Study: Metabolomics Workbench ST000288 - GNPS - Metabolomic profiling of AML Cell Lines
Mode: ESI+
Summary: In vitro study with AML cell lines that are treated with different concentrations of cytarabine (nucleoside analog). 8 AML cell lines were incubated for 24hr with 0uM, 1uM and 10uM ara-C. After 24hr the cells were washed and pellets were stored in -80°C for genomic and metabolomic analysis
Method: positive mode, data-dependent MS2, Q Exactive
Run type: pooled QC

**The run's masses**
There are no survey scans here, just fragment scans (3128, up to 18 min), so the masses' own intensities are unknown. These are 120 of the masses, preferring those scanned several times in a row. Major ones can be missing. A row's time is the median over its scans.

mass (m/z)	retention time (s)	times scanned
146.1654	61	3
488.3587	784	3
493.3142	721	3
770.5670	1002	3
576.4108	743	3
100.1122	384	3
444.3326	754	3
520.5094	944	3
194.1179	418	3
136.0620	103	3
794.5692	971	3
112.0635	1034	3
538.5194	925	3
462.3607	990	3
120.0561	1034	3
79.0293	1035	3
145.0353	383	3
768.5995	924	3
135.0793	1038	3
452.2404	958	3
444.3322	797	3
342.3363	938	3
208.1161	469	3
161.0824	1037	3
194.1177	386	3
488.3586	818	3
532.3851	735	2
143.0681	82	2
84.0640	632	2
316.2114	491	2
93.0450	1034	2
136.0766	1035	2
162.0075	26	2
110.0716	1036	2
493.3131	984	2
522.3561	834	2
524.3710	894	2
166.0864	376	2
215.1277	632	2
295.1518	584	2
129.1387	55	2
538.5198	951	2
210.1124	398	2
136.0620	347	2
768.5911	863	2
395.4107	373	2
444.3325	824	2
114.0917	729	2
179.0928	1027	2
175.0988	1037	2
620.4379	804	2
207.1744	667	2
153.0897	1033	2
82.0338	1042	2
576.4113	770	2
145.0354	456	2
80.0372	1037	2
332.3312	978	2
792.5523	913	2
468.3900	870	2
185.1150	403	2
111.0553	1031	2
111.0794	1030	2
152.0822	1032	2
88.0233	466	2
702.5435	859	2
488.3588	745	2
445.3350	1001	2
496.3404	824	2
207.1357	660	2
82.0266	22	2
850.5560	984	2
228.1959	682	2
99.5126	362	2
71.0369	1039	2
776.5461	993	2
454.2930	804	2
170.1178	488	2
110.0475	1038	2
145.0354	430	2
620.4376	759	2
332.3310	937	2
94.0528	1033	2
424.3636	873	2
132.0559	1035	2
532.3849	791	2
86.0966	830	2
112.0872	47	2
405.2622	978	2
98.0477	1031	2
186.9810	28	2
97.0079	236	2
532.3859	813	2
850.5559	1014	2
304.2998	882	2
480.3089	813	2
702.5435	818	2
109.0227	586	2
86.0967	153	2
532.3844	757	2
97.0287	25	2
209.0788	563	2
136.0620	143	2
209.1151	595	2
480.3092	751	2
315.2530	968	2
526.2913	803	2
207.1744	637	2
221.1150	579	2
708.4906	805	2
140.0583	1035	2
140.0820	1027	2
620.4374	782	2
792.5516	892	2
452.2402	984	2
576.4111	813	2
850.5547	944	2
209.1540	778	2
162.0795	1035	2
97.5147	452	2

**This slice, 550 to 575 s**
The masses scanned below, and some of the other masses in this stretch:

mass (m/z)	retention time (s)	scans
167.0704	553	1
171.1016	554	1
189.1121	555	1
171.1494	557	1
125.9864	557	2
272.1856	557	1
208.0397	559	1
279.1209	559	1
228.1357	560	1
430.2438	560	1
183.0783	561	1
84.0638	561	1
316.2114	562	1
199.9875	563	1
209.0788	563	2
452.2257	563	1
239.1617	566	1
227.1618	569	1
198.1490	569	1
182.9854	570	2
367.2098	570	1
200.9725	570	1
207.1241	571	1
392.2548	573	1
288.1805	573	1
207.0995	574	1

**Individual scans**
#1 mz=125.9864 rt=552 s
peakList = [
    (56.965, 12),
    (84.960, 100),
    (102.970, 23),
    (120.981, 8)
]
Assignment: Likely calcium adduct ion: CaC3H4NO2+. (p = 0.65)

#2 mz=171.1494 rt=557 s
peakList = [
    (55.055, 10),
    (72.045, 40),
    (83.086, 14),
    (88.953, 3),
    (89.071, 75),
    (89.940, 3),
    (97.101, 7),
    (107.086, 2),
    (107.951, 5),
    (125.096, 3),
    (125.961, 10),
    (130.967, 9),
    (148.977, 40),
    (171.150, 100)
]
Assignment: Tentatively 3-Cyclohexyl-1,1-dimethylurea, CN(C)C(=O)NC1CCCCC1 or a related isomer (C9H18N2O, [M+H]+). (p = 0.56).
Structure candidates for C9H18N2O [M+H]+, most likely first:
  3-Cyclohexyl-1,1-dimethylurea, CN(C)C(=O)NC1CCCCC1 (0.24)
  other (0.76)
Fragment ions:
  55.055 C4H7+
  72.045 C3H6NO+ (C6H13N lost)
  83.086 C6H11+ (C3H8N2O lost)
  89.071 C3H9N2O+ (C6H10 lost)
  97.101 C7H13+ (C2H6N2O lost)
  171.150 precursor

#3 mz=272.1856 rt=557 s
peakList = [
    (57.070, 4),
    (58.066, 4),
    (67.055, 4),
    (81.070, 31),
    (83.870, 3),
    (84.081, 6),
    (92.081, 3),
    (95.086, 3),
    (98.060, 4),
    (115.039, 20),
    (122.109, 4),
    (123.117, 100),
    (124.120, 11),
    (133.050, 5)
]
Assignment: Ion formula C14H26NO4+; adduct and structure open. (p = 1.00).
Fragment ions:
  81.070 C6H9+
  84.081 C5H10N+
  115.039 C5H7O3+
  123.117 C9H15+
  133.050 C5H9O4+

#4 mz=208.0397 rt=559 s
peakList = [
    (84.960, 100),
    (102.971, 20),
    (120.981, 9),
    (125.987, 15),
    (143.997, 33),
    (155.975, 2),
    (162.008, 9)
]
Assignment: Likely calcium adduct ion: CaC7H10N3O2+. (p = 0.80)

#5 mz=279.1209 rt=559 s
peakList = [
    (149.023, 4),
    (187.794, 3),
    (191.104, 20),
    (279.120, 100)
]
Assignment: Ion formula probably C13H20NaO5+. (p = 0.85).
Fragment ions:
  149.023 C8H5O3+
  191.104 C10H16NaO2+ (C3H4O3 lost)
  279.120 precursor

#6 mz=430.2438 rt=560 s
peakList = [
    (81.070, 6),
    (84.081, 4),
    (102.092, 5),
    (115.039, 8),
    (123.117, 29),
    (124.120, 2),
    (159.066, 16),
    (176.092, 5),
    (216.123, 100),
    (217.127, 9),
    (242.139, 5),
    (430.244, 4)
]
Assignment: Likely COC(=O)CCC(=O)OCCN1C(C)(C)CC(OC(=O)CCC(=O)OC)CC1(C)C (C21H35NO8, [M+H]+). (p = 0.78).
Structure candidates for C21H35NO8 [M+H]+, most likely first:
  COC(=O)CCC(=O)OCCN1C(C)(C)CC(OC(=O)CCC(=O)OC)CC1(C)C (0.78)
  other (0.22)
Fragment ions:
  81.070 C6H9+
  102.092 C5H12NO+
  115.039 C5H7O3+
  123.117 C9H15+
  159.066 C7H11O4+
  176.092 C7H14NO4+
  216.123 C10H18NO4+
  242.139 C12H20NO4+
  430.244 precursor

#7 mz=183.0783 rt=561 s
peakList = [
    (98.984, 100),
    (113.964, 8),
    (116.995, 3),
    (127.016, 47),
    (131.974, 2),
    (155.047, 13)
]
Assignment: Likely Triethyl phosphate, CCOP(=O)(OCC)OCC or a close isomer (C6H15O4P, [M+H]+). (p = 0.76).
Structure candidates for C6H15O4P [M+H]+, most likely first:
  Triethyl phosphate, CCOP(=O)(OCC)OCC (0.49)
  other (0.51)
Fragment ions:
  98.984 H4O4P+ (C6H12 lost)
  127.016 C2H8O4P+ (C4H8 lost)
  155.047 C4H12O4P+ (C2H4 lost)

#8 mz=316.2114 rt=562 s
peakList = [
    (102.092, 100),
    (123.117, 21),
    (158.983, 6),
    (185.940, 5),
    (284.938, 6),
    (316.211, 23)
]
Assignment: Ion C16H30NO5+, likely [M+H]+ of C16H29NO5; structure open. A better scan would help confirm this. (p = 0.84).
Structure candidates for C16H29NO5 [M+H]+, most likely first:
  COC(=O)CCC(=O)OCCN1C(C)(C)CC(O)CC1(C)C (0.09)
  CC1(C)CC(OC(=O)CCCC(=O)O)CC(C)(C)N1CCO (in silico) (0.03)
  other (0.88)
Fragment ions:
  102.092 C5H12NO+
  123.117 C9H15+
  316.211 precursor

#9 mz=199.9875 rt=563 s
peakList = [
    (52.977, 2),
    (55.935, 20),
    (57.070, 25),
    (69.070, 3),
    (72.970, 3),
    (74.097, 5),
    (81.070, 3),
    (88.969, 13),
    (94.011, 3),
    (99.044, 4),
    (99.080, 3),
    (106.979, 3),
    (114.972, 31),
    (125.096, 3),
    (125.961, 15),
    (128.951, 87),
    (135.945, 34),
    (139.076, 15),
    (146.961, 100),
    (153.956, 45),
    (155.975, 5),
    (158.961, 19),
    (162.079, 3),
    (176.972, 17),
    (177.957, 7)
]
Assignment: Likely inorganic or metal-containing ion. (p = 0.80)

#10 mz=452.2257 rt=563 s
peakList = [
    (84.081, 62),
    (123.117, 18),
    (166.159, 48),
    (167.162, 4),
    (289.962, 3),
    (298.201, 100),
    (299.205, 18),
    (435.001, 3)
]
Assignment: Comes out with scan 6, and the two masses fit one molecule, C21H35NO8, as [M+H]+ there and [M+Na]+ here. Tentatively COC(=O)CCC(=O)OCCN1C(C)(C)CC(OC(=O)CCC(=O)OC)CC1(C)C (C21H35NO8, [M+Na]+). (p = 0.52).
Structure candidates for C21H35NO8 [M+Na]+, most likely first:
  COC(=O)CCC(=O)OCCN1C(C)(C)CC(OC(=O)CCC(=O)OC)CC1(C)C (0.52)
  other (0.48)
Fragment ions:
  84.081 C5H10N+
  123.117 C9H15+
  166.159 C11H20N+
  298.201 C16H28NO4+

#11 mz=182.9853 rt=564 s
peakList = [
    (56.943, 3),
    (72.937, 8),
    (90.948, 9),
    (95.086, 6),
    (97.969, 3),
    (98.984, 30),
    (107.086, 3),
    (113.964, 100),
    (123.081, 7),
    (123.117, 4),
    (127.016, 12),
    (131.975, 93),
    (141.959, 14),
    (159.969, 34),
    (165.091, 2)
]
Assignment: Likely iron adduct ion: FeC5H7N2O2+. (p = 0.93)

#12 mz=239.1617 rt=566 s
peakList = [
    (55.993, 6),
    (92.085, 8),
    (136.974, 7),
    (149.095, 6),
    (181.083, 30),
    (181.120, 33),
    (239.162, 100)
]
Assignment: Ion C12H24NaO3+, likely [M+Na]+ of C12H24O3; structure open. (p = 0.75).
Structure candidates for C12H24O3 [M+Na]+, most likely first:
  2-hydroxylauric acid, CCCCCCCCCCC(O)C(=O)O (0.46)
  other (0.54)
Fragment ions:
  181.083 C8H14NaO3+ (C4H10 lost)
  181.120 C9H18NaO2+ (C3H6O lost)
  239.162 precursor

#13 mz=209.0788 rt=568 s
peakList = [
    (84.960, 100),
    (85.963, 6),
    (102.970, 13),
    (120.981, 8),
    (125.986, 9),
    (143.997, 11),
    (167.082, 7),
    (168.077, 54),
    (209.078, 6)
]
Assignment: No formula scored well. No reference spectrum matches.

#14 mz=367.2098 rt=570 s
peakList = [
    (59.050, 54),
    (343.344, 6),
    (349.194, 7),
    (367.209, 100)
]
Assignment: Ion formula C18H32NaO6+; adduct and structure open. A better scan would help confirm this. (p = 0.92).
Structure candidates for C18H32O6 [M+Na]+, most likely first:
  bis(2-hydroxypropyl) 2-[(E)-oct-2-enyl]butanedioate, CCCCCC=CCC(CC(=O)OCC(C)O)C(=O)OCC(C)O (0.05)
  bis(2-hydroxypropyl) 2-[(E)-oct-3-enyl]butanedioate, CCCCC=CCCC(CC(=O)OCC(C)O)C(=O)OCC(C)O (0.04)
  bis(2-hydroxypropyl) 2-[(E)-oct-4-enyl]butanedioate, CCCC=CCCCC(CC(=O)OCC(C)O)C(=O)OCC(C)O (0.03)
  bis(2-hydroxypropyl) 2-[(E)-oct-5-enyl]butanedioate, CCC=CCCCCC(CC(=O)OCC(C)O)C(=O)OCC(C)O (0.03)
  bis(2-hydroxypropyl) 2-[(E)-oct-6-enyl]butanedioate, CC=CCCCCCC(CC(=O)OCC(C)O)C(=O)OCC(C)O (0.03)
  other (0.82)
Fragment ions:
  59.050 C3H7O+
  367.209 precursor

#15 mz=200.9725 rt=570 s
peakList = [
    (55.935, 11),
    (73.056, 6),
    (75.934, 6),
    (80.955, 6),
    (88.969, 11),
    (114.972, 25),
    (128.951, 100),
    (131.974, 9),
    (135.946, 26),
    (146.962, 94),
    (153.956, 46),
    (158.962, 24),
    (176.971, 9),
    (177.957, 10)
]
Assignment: Likely inorganic or metal-containing ion. (p = 0.80)

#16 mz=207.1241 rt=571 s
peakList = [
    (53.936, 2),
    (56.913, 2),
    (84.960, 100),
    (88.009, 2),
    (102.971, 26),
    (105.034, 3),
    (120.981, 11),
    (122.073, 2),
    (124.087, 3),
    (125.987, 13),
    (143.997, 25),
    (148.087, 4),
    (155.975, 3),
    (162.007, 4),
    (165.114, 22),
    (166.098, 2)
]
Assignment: Ion formula probably C10H15N4O+. The call may need more than this one scan. Some main peaks are unassigned, so the spectrum may be mixed.

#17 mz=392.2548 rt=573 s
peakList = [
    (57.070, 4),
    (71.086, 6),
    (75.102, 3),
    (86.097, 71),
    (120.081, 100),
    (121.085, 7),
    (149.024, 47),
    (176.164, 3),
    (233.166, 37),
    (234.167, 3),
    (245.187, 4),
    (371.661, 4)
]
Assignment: Tentatively Phe-Leu-Ile, CCC(C)C(NC(=O)C(CC(C)C)NC(=O)C(N)Cc1ccccc1)C(=O)O or a related isomer (C21H33N3O4, [M+H]+). (p = 0.52).
Fragment ions:
  71.086 C5H11+
  86.097 C5H12N+
  120.081 C8H10N+
  149.024 C8H5O3+
  233.166 C14H21N2O+
  245.187 C12H25N2O3+

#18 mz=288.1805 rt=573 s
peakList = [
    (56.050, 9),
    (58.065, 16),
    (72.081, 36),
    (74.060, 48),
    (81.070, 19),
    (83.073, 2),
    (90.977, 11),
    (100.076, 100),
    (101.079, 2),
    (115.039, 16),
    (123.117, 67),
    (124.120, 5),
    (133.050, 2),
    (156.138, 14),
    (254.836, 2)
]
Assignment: Likely COC(=O)CCC(=O)OC1CC(C)(C)N(O)C(C)(C)C1 (C14H25NO5, [M+H]+). (p = 0.73).
Structure candidates for C14H25NO5 [M+H]+, most likely first:
  COC(=O)CCC(=O)OC1CC(C)(C)N(O)C(C)(C)C1 (0.73)
  other (0.27)
Fragment ions:
  56.050 C3H6N+
  58.065 C3H8N+
  72.081 C4H10N+
  74.060 C3H8NO+
  81.070 C6H9+
  100.076 C5H10NO+
  115.039 C5H7O3+
  123.117 C9H15+
  156.138 C9H18NO+

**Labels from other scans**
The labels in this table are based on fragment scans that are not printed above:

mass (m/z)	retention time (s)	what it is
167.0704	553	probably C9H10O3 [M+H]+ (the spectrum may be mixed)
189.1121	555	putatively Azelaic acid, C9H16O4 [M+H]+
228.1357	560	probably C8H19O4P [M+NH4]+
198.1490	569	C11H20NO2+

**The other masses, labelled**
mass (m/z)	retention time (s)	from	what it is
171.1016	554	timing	probably [M+H-H2O]+ of the molecule that gives 189.1121 (putatively Azelaic acid)
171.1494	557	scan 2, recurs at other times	tentatively 3-Cyclohexyl-1,1-dimethylurea or an isomer, C9H18N2O [M+H]+ (perhaps background, or a peak's tail)
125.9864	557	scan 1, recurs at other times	probably a calcium adduct ion (perhaps background, or a peak's tail)
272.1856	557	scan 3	C14H26NO4+
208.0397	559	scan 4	probably a calcium adduct ion
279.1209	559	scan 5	tentatively C13H20NaO5+
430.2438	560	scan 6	likely COC(=O)CCC(=O)OCCN1C(C)(C)CC(OC(=O)CCC(=O)OC)CC1(C)C, C21H35NO8 [M+H]+, usually a lab contaminant
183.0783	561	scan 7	likely Triethyl phosphate or an isomer, C6H15O4P [M+H]+, usually a lab contaminant
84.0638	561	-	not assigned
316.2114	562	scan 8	probably C16H29NO5 [M+H]+
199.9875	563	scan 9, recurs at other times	probably an inorganic or metal-containing ion (perhaps background, or a peak's tail)
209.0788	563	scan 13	not assigned
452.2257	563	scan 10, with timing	probably [M+Na]+ of the molecule that gives 430.2438 (C21H35NO8), usually a lab contaminant
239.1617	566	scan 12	probably C12H24O3 [M+Na]+
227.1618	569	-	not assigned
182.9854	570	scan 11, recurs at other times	probably an iron adduct ion (perhaps background, or a peak's tail)
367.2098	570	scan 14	probably C18H32NaO6+
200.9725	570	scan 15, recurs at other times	probably an inorganic or metal-containing ion (perhaps background, or a peak's tail)
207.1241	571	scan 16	tentatively C10H15N4O+ (the spectrum may be mixed)
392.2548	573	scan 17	tentatively Phe-Leu-Ile or an isomer, C21H33N3O4 [M+H]+
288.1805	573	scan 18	likely COC(=O)CCC(=O)OC1CC(C)(C)N(O)C(C)(C)C1, C14H25NO5 [M+H]+, usually a lab contaminant
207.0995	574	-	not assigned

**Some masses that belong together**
- At 555 s, 2 masses probably come from one molecule, putatively Azelaic acid (C9H16O4): 189.1121 [M+H]+ and 171.1016 [M+H-H2O]+.
- At 560 s, 2 masses probably come from one molecule, likely COC(=O)CCC(=O)OCCN1C(C)(C)CC(OC(=O)CCC(=O)OC)CC1(C)C (C21H35NO8), usually a lab contaminant: 430.2438 [M+H]+ and 452.2257 [M+Na]+.